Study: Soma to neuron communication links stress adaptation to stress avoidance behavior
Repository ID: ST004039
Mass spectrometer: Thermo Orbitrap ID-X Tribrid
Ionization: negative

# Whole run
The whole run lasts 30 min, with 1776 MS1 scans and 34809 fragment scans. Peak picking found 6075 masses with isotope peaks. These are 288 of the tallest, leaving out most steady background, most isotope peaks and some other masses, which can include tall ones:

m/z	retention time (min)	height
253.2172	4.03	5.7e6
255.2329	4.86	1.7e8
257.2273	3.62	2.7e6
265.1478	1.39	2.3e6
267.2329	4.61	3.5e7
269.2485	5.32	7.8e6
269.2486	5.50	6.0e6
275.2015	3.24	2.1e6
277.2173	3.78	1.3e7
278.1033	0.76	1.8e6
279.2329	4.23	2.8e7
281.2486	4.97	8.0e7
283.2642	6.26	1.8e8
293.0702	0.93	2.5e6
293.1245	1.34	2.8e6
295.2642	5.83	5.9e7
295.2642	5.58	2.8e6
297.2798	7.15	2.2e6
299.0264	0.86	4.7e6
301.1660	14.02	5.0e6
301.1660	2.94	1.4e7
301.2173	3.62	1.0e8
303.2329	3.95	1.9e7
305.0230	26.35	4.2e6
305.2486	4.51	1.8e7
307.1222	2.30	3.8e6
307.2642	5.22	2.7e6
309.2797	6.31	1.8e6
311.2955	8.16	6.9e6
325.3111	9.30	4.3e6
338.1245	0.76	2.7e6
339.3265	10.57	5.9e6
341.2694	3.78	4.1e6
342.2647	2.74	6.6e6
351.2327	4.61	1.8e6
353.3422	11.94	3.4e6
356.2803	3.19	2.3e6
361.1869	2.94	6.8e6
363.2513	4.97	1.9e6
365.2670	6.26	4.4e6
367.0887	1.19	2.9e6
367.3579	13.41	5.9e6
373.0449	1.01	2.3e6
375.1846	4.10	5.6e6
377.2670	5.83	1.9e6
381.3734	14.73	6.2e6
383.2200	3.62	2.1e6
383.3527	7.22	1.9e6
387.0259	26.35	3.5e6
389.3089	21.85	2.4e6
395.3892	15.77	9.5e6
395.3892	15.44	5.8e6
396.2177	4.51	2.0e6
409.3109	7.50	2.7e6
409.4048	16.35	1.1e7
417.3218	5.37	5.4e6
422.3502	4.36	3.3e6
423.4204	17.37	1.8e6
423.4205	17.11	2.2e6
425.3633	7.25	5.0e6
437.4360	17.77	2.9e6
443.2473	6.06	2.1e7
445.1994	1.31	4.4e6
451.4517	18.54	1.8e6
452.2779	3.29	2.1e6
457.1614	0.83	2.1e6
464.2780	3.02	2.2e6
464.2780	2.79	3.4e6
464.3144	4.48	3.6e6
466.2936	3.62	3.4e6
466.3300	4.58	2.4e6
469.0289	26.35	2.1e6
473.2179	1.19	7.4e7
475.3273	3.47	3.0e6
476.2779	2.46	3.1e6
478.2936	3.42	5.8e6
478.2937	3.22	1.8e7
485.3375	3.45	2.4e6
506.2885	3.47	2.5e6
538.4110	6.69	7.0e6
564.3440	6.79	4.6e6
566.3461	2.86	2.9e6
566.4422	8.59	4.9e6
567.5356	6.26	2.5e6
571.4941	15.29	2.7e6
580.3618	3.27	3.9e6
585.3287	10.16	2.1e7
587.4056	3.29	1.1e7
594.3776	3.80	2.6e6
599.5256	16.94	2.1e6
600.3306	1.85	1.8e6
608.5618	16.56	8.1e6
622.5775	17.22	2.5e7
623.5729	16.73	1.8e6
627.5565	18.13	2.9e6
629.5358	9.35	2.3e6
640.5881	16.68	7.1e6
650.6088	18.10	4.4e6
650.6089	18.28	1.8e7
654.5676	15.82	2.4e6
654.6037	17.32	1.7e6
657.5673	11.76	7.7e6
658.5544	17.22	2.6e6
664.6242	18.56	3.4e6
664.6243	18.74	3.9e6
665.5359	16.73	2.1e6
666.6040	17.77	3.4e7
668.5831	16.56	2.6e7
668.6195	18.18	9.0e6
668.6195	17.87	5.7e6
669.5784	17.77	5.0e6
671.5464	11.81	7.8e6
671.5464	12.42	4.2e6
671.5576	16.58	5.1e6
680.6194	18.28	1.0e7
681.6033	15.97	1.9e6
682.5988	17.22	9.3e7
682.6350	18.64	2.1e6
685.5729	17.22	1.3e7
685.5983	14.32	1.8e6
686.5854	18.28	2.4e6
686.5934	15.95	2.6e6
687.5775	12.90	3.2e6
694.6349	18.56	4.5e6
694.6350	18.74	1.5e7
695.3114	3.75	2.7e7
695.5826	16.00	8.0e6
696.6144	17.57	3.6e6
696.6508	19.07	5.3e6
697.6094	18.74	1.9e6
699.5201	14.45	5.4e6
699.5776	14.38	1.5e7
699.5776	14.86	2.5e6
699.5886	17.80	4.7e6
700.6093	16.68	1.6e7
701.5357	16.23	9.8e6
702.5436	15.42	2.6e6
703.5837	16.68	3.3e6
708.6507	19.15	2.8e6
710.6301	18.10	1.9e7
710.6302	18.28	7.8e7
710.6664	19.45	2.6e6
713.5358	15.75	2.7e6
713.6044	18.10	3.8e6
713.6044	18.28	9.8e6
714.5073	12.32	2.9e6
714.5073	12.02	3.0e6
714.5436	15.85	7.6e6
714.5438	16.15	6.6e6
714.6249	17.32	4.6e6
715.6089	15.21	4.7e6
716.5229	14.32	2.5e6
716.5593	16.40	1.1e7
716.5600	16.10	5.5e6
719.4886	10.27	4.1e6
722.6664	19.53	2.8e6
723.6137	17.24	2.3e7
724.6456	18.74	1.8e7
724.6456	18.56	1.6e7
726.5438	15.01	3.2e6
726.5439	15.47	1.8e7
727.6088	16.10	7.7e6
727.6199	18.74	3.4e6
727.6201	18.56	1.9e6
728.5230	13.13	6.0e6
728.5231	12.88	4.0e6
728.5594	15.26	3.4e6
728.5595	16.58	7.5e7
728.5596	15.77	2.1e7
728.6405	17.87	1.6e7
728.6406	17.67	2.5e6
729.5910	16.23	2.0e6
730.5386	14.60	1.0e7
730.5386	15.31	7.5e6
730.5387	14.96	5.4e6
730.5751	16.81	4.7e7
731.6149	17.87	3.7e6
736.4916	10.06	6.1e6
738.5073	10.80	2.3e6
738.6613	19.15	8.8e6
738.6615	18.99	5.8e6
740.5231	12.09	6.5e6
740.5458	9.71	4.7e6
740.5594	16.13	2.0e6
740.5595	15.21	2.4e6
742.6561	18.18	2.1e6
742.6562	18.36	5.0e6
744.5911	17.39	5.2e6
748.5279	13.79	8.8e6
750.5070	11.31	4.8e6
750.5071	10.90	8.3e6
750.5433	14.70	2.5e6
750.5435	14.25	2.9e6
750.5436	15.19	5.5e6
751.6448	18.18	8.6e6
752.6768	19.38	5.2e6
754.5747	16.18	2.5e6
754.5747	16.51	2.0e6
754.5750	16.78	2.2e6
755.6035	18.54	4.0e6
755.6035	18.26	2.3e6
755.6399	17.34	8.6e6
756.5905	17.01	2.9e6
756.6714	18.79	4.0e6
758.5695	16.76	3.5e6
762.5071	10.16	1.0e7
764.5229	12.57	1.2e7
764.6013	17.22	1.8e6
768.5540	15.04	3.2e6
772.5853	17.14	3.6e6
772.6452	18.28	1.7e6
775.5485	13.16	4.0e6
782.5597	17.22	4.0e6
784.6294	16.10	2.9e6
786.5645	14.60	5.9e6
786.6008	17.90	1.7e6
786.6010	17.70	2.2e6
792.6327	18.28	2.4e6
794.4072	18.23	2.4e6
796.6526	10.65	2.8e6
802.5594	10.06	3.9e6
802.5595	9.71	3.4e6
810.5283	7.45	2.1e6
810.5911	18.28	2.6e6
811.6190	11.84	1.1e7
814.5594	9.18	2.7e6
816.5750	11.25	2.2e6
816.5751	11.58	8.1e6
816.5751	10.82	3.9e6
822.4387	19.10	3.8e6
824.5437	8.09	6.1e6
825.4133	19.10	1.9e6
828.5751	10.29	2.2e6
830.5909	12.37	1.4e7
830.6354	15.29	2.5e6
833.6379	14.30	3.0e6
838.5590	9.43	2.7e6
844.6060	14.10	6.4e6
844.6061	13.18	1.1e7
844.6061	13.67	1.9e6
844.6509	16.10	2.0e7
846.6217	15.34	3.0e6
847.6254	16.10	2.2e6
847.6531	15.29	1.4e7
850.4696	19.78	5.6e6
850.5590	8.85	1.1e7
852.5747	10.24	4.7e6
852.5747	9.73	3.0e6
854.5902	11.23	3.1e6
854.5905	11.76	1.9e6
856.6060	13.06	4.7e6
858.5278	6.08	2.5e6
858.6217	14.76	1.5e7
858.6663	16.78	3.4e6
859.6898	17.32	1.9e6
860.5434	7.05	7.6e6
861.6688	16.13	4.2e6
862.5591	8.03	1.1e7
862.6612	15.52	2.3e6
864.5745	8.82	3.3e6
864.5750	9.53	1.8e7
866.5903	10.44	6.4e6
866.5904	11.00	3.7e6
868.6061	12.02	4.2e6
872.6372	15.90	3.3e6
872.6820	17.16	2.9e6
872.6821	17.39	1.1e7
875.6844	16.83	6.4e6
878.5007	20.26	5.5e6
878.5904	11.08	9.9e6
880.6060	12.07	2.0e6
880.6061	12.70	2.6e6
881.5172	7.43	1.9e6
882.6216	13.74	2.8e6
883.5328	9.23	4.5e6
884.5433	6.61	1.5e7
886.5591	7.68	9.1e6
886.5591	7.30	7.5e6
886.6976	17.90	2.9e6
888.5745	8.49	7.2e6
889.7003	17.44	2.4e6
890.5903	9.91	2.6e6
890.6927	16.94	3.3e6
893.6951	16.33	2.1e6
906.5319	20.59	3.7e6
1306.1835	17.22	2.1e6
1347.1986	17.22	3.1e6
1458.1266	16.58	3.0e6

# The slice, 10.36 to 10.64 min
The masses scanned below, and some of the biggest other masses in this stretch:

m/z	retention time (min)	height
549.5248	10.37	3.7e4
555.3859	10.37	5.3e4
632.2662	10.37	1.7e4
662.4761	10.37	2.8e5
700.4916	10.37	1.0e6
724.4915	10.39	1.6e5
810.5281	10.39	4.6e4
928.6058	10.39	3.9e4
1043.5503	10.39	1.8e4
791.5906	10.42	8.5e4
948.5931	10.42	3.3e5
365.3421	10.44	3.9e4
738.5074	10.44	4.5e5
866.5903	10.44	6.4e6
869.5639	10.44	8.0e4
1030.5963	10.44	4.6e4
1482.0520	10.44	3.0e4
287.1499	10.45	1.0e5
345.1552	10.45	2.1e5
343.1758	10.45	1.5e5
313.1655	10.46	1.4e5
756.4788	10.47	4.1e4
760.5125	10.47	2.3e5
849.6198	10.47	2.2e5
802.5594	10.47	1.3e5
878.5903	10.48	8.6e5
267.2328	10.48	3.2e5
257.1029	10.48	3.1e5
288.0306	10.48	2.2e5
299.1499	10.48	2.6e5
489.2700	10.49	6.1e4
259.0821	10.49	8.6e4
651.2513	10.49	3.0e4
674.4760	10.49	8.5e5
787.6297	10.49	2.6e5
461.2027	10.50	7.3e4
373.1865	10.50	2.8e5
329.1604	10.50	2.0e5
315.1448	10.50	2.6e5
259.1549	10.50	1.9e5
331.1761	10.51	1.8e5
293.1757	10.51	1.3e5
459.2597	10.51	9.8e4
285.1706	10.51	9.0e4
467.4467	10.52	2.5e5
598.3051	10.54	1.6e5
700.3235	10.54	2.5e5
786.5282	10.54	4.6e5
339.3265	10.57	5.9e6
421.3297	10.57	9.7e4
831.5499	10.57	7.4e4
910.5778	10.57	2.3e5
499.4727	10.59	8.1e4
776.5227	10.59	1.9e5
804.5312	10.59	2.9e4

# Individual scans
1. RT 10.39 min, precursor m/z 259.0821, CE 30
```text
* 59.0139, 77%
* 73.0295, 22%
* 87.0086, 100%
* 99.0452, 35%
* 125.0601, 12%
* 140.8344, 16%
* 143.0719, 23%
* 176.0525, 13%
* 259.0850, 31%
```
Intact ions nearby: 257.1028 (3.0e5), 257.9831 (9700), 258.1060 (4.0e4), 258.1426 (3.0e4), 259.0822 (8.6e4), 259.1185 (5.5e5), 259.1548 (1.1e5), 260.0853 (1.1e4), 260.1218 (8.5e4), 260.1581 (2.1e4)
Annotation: Composition C11H15O7-; not identified further.
Peak assignments:
59.0139 C2H3O2-
73.0295 C3H5O2-
87.0086 C3H3O3-
99.0452 C5H7O2-
125.0601 C7H9O2-
143.0719 C7H11O3-
259.0850 C11H15O7- precursor

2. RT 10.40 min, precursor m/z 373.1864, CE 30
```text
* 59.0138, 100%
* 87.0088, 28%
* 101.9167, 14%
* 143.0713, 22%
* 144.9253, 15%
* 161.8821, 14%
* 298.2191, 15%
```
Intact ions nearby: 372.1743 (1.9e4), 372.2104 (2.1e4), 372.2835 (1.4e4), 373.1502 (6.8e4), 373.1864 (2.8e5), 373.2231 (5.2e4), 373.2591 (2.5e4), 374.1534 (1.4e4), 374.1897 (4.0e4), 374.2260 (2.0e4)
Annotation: Composition C18H29O8-; not identified further.
Peak assignments:
59.0138 C2H3O2-
87.0088 C3H3O3-
143.0713 C7H11O3-

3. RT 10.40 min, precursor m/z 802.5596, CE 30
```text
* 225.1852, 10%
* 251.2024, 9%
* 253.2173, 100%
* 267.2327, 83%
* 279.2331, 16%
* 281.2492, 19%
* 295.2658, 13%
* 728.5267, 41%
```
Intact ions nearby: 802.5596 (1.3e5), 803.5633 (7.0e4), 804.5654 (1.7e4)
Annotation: Lipid: PC 16:1_17:1 (C41H78NO8P, [M+CH3COO]-).
Peak assignments:
225.1852 C14H25O2-
251.2024 C16H27O2-
253.2173 C16H29O2-
267.2327 C17H31O2-
279.2331 C18H31O2-
281.2492 C18H33O2-

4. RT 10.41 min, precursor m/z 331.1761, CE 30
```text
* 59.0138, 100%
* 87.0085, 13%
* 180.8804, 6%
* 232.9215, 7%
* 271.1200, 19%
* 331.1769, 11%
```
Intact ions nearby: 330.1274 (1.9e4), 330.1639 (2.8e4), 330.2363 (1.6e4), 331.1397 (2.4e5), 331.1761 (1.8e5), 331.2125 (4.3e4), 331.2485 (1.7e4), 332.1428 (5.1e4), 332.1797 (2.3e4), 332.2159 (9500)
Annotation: Composition C16H27O7-; not identified further.
Peak assignments:
59.0138 C2H3O2-
87.0085 C3H3O3-
331.1769 C16H27O7- precursor

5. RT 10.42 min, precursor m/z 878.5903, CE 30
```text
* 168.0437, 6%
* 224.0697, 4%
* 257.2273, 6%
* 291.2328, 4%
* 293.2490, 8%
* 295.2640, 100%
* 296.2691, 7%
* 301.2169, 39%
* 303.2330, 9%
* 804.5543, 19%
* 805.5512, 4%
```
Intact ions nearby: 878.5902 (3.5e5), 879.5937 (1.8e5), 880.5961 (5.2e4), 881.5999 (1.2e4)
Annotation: PC 19:1_20:5, C47H82NO8P, [M+CH3COO]-; phosphatidylcholine by its class-specific fragments.
Peak assignments:
168.0437 C4H11NO4P-
257.2273 C19H29-
293.2490 C19H33O2-
295.2640 C19H35O2-
301.2169 C20H29O2-
303.2330 C20H31O2-
804.5543 C46H79NO8P- (loss of C3H6O2)

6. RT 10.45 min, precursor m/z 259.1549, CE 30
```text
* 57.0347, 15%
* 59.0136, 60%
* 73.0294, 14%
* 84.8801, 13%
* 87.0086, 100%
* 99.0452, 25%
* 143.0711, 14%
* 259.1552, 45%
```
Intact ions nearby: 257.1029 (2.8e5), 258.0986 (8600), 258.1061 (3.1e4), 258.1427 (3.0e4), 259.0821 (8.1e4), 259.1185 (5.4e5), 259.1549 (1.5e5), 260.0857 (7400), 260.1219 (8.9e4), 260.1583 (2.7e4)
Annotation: Composition C13H23O5-; not identified further.
Peak assignments:
57.0347 C3H5O-
59.0136 C2H3O2-
73.0294 C3H5O2-
87.0086 C3H3O3-
99.0452 C5H7O2-
143.0711 C7H11O3-
259.1552 C13H23O5- precursor

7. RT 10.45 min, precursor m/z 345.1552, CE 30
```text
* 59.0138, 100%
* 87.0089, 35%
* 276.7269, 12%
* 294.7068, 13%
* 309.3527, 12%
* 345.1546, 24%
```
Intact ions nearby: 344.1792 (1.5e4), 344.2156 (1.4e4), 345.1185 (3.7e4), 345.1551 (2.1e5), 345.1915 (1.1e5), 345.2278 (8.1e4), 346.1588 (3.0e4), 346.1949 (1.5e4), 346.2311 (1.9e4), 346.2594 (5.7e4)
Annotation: Composition C16H25O8-; not identified further.
Peak assignments:
59.0138 C2H3O2-
87.0089 C3H3O3-
345.1546 C16H25O8- precursor

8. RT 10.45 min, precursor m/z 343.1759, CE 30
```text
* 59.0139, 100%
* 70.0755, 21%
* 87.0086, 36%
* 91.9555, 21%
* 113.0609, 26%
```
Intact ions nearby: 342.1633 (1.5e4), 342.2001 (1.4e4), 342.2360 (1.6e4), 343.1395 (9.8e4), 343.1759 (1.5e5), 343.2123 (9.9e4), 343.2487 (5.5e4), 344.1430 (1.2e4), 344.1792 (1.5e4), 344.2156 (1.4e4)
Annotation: Composition C17H27O7-; not identified further.
Peak assignments:
59.0139 C2H3O2-
87.0086 C3H3O3-
113.0609 C6H9O2-

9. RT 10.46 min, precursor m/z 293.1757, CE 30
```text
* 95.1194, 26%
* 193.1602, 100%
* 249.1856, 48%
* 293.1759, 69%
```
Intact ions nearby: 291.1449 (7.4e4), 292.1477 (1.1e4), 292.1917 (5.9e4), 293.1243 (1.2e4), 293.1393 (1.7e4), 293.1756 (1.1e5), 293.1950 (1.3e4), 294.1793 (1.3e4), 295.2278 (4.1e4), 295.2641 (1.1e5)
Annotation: Composition C17H25O4-; not identified further.
Peak assignments:
193.1602 C13H21O-
249.1856 C16H25O2- (loss of CO2)
293.1759 C17H25O4- precursor
Structure candidates for C17H26O4 [M-H]-, most likely first:
CC(C(=O)O)C(=O)OC1(C(C)C)C2CC3CC(C2)CC1C3 0.09
CC(C(=O)O)C(=O)OC1(C(C)C)CC2CC1C1CCCC21 0.05
something else 0.86

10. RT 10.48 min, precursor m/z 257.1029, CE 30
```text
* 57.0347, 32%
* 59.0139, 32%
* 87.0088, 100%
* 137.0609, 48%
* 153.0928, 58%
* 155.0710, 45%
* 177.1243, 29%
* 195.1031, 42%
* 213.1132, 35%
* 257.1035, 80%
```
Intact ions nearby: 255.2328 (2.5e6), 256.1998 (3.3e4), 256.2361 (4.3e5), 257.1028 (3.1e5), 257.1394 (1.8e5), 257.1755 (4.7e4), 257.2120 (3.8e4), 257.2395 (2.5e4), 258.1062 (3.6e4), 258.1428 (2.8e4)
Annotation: Likely formula C12H18O6 ([M-H]-, ion C12H17O6-). The spectrum may be mixed.
Peak assignments:
57.0347 C3H5O-
59.0139 C2H3O2-
87.0088 C3H3O3-
137.0609 C8H9O2-
153.0928 C9H13O2-
155.0710 C8H11O3-
195.1031 C11H15O3- (loss of CH2O3)
213.1132 C11H17O4- (loss of CO2)
257.1035 C12H17O6- precursor
Structure candidates for C12H18O6 [M-H]-, most likely first:
CC12CCC3(CCC(=O)O)C(C)(OOC3(C)O1)O2 0.12
something else 0.88

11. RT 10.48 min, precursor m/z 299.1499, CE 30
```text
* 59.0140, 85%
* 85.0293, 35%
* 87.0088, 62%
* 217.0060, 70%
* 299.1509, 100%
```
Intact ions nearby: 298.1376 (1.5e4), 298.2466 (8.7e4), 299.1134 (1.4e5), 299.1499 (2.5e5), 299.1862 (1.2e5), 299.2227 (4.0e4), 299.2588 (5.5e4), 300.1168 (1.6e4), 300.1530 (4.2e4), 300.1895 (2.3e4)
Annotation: Best ion formula, uncertain: C15H23O6-. A better scan would help confirm this. The spectrum may be mixed.
Peak assignments:
59.0140 C2H3O2-
85.0293 C4H5O2-
87.0088 C3H3O3-
299.1509 C15H23O6- precursor

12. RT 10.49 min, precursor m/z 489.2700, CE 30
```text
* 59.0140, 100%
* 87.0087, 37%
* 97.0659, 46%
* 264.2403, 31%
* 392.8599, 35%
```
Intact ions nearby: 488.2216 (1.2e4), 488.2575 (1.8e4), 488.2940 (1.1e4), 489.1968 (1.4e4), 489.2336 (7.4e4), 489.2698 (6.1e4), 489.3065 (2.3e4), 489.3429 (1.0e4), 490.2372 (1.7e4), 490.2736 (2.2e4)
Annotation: Best ion formula, uncertain: C24H41O10-. Another ion of the same compound would help confirm this. The spectrum may be mixed.
Peak assignments:
59.0140 C2H3O2-
87.0087 C3H3O3-
97.0659 C6H9O-

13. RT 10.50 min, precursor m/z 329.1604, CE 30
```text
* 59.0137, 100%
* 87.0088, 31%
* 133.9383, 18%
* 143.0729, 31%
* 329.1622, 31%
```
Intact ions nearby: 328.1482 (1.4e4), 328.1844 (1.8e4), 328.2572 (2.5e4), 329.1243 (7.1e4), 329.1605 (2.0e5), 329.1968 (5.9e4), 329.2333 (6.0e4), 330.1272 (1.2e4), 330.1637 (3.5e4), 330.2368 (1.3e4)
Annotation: Best ion formula, uncertain: C16H25O7-. A better scan would help confirm this.
Peak assignments:
59.0137 C2H3O2-
87.0088 C3H3O3-
329.1622 C16H25O7- precursor

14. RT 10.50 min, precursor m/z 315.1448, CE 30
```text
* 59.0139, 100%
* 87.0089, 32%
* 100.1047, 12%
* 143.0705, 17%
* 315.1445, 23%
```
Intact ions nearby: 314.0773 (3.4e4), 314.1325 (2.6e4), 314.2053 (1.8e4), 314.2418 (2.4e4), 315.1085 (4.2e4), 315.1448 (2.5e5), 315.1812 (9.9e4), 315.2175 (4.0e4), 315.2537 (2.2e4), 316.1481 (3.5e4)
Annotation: Composition C15H23O7-; not identified further. A better scan would help confirm this.
Peak assignments:
59.0139 C2H3O2-
87.0089 C3H3O3-
143.0705 C7H11O3-
315.1445 C15H23O7- precursor

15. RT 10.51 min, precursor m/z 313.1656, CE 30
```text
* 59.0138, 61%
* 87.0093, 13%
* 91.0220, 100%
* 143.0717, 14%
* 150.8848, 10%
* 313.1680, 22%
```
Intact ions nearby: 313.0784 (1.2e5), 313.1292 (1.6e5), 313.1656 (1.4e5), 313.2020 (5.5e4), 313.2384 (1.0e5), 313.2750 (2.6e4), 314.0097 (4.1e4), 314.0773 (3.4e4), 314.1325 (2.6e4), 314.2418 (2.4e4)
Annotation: Best ion formula, uncertain: C16H25O6-. A better scan would help confirm this. The spectrum may be mixed.

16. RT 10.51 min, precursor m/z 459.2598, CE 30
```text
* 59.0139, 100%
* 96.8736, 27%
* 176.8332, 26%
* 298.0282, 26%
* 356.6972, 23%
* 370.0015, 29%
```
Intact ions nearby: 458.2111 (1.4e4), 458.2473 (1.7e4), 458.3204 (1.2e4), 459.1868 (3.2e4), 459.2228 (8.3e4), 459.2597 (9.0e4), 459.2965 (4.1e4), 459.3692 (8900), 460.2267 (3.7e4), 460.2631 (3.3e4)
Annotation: Best ion formula, uncertain: C23H39O9-. A better scan would help confirm this. The spectrum may be mixed.

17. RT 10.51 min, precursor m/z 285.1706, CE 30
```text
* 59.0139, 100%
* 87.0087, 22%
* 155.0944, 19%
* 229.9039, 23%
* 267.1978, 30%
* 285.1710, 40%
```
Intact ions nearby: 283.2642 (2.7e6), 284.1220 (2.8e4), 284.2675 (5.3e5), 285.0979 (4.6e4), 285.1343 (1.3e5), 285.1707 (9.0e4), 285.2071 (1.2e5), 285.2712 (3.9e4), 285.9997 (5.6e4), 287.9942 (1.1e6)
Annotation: Best ion formula, uncertain: C15H25O5-. The spectrum may be mixed.
Peak assignments:
59.0139 C2H3O2-
87.0087 C3H3O3-
285.1710 C15H25O5- precursor

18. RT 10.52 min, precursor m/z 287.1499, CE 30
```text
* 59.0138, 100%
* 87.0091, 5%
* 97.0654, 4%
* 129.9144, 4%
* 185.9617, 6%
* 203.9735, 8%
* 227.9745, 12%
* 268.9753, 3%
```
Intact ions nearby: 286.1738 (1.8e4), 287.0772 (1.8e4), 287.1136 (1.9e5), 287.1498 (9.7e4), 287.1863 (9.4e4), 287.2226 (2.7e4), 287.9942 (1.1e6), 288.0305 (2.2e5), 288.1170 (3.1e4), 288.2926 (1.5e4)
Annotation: Best ion formula, uncertain: C14H23O6-. The spectrum may be mixed.
Peak assignments:
59.0138 C2H3O2-
87.0091 C3H3O3-

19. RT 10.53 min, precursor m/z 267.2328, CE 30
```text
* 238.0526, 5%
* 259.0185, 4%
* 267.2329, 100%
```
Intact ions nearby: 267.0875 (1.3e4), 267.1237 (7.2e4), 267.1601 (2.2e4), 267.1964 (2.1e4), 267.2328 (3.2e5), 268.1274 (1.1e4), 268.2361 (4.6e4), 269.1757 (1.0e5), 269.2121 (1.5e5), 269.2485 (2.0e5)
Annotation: Composition C17H31O2-; not identified further. May be an in-source fragment.

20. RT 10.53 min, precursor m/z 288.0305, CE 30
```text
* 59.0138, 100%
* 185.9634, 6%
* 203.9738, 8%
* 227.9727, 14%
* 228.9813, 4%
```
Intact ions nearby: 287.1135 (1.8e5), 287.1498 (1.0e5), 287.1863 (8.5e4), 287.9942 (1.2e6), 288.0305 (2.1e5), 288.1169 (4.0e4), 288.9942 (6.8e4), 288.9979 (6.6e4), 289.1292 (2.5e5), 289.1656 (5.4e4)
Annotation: Formula candidates: C11H12Cl2N3O2-, score 0.30. The spectrum may be mixed.

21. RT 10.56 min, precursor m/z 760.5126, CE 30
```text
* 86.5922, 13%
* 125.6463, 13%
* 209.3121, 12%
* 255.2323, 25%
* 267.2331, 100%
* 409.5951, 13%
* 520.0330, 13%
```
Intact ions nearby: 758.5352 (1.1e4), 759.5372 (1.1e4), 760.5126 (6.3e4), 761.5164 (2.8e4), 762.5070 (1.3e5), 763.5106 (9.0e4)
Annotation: Composition C40H75NO10P-; not identified further. Likely class: Glycerophospholipids.
Peak assignments:
255.2323 C16H31O2-
267.2331 C17H31O2-

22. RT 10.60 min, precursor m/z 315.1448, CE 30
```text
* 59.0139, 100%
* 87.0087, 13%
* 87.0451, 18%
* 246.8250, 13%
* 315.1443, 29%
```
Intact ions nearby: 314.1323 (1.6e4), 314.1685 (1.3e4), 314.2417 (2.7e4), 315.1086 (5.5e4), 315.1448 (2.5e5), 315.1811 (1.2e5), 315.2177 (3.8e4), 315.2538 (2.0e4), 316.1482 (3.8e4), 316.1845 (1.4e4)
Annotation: Composition C15H23O7-; not identified further.
Peak assignments:
59.0139 C2H3O2-
87.0087 C3H3O3-
87.0451 C4H7O2-
315.1443 C15H23O7- precursor

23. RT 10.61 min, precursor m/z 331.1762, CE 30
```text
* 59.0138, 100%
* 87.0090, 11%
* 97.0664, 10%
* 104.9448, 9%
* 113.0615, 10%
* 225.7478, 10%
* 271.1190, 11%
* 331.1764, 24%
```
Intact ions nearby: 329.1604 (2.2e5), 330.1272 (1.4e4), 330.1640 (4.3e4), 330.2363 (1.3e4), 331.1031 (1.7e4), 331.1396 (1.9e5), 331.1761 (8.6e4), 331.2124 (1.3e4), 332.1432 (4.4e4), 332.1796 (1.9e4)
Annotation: Composition C16H27O7-; not identified further.
Peak assignments:
59.0138 C2H3O2-
87.0090 C3H3O3-
97.0664 C6H9O-
113.0615 C6H9O2-
271.1190 C13H19O6- (loss of C3H8O)
331.1764 C16H27O7- precursor

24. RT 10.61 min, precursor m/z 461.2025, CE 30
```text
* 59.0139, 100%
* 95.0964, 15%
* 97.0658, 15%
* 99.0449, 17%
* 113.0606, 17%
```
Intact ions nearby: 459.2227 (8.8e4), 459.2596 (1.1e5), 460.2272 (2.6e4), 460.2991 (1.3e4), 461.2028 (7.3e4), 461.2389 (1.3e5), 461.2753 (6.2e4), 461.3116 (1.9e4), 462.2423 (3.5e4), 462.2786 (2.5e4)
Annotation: Composition C21H33O11-; not identified further.
Peak assignments:
59.0139 C2H3O2-
97.0658 C6H9O-
99.0449 C5H7O2-
113.0606 C6H9O2-

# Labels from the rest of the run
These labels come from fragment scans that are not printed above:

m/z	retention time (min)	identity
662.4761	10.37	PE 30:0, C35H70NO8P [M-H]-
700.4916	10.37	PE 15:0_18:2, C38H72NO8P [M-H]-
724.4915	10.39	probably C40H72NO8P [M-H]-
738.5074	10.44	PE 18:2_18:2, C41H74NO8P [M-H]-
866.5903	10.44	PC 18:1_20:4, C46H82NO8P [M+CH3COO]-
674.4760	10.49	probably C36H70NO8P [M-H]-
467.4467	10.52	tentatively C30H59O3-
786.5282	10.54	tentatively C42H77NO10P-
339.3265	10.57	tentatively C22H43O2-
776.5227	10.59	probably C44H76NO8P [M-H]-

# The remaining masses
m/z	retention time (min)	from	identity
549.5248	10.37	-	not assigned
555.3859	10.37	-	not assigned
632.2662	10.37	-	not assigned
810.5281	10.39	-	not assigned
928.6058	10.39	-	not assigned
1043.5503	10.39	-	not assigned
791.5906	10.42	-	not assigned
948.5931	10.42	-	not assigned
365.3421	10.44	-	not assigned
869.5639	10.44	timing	probably [M+NO3]- of the molecule that gives 866.5903 (PC 18:1_20:4)
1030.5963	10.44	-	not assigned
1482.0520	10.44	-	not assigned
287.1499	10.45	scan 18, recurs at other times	tentatively C14H23O6- (the spectrum may be mixed) (perhaps background, or a peak's tail)
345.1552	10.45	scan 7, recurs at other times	C16H25O8- (perhaps background, or a peak's tail)
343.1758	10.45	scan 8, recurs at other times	C17H27O7- (perhaps background, or a peak's tail)
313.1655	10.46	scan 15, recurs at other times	tentatively C16H25O6- (the spectrum may be mixed) (perhaps background, or a peak's tail)
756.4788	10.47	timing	probably [M-H+CH3COONa]- of the molecule that gives 674.4760 (C36H70NO8P)
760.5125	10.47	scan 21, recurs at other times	C40H75NO10P- (perhaps background, or a peak's tail)
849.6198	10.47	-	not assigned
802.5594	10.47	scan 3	PC 16:1_17:1, C41H78NO8P [M+CH3COO]-
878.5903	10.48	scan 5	PC 19:1_20:5, C47H82NO8P [M+CH3COO]-
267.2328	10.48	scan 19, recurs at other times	probably C17H31O2- (perhaps background, or a peak's tail)
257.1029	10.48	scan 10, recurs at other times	probably C12H18O6 [M-H]- (the spectrum may be mixed) (perhaps background, or a peak's tail)
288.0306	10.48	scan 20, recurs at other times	not assigned (perhaps background, or a peak's tail)
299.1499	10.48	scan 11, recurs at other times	tentatively C15H23O6- (the spectrum may be mixed) (perhaps background, or a peak's tail)
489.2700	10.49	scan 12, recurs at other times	tentatively C24H41O10- (the spectrum may be mixed) (perhaps background, or a peak's tail)
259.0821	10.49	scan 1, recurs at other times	C11H15O7- (perhaps background, or a peak's tail)
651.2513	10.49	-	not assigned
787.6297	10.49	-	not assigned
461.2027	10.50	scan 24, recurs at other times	C21H33O11- (perhaps background, or a peak's tail)
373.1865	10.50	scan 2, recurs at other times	C18H29O8- (perhaps background, or a peak's tail)
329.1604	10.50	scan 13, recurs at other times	tentatively C16H25O7- (perhaps background, or a peak's tail)
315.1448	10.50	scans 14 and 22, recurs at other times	probably C15H23O7- (perhaps background, or a peak's tail)
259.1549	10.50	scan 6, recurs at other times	C13H23O5- (perhaps background, or a peak's tail)
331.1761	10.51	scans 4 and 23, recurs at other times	C16H27O7- (perhaps background, or a peak's tail)
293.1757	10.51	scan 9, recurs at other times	C17H25O4- (perhaps background, or a peak's tail)
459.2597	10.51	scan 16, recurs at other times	tentatively C23H39O9- (the spectrum may be mixed) (perhaps background, or a peak's tail)
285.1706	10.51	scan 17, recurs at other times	tentatively C15H25O5- (the spectrum may be mixed) (perhaps background, or a peak's tail)
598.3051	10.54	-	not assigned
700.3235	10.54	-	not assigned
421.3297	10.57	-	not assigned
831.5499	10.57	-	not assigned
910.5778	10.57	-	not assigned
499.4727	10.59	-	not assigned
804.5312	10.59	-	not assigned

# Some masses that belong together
- At 10.44 min, 2 masses probably come from one molecule, PC 18:1_20:4 (C46H82NO8P): 866.5903 [M+CH3COO]- and 869.5639 [M+NO3]-.
- At 10.49 min, 2 masses probably come from one molecule, C36H70NO8P: 674.4760 [M-H]- and 756.4788 [M-H+CH3COONa]-.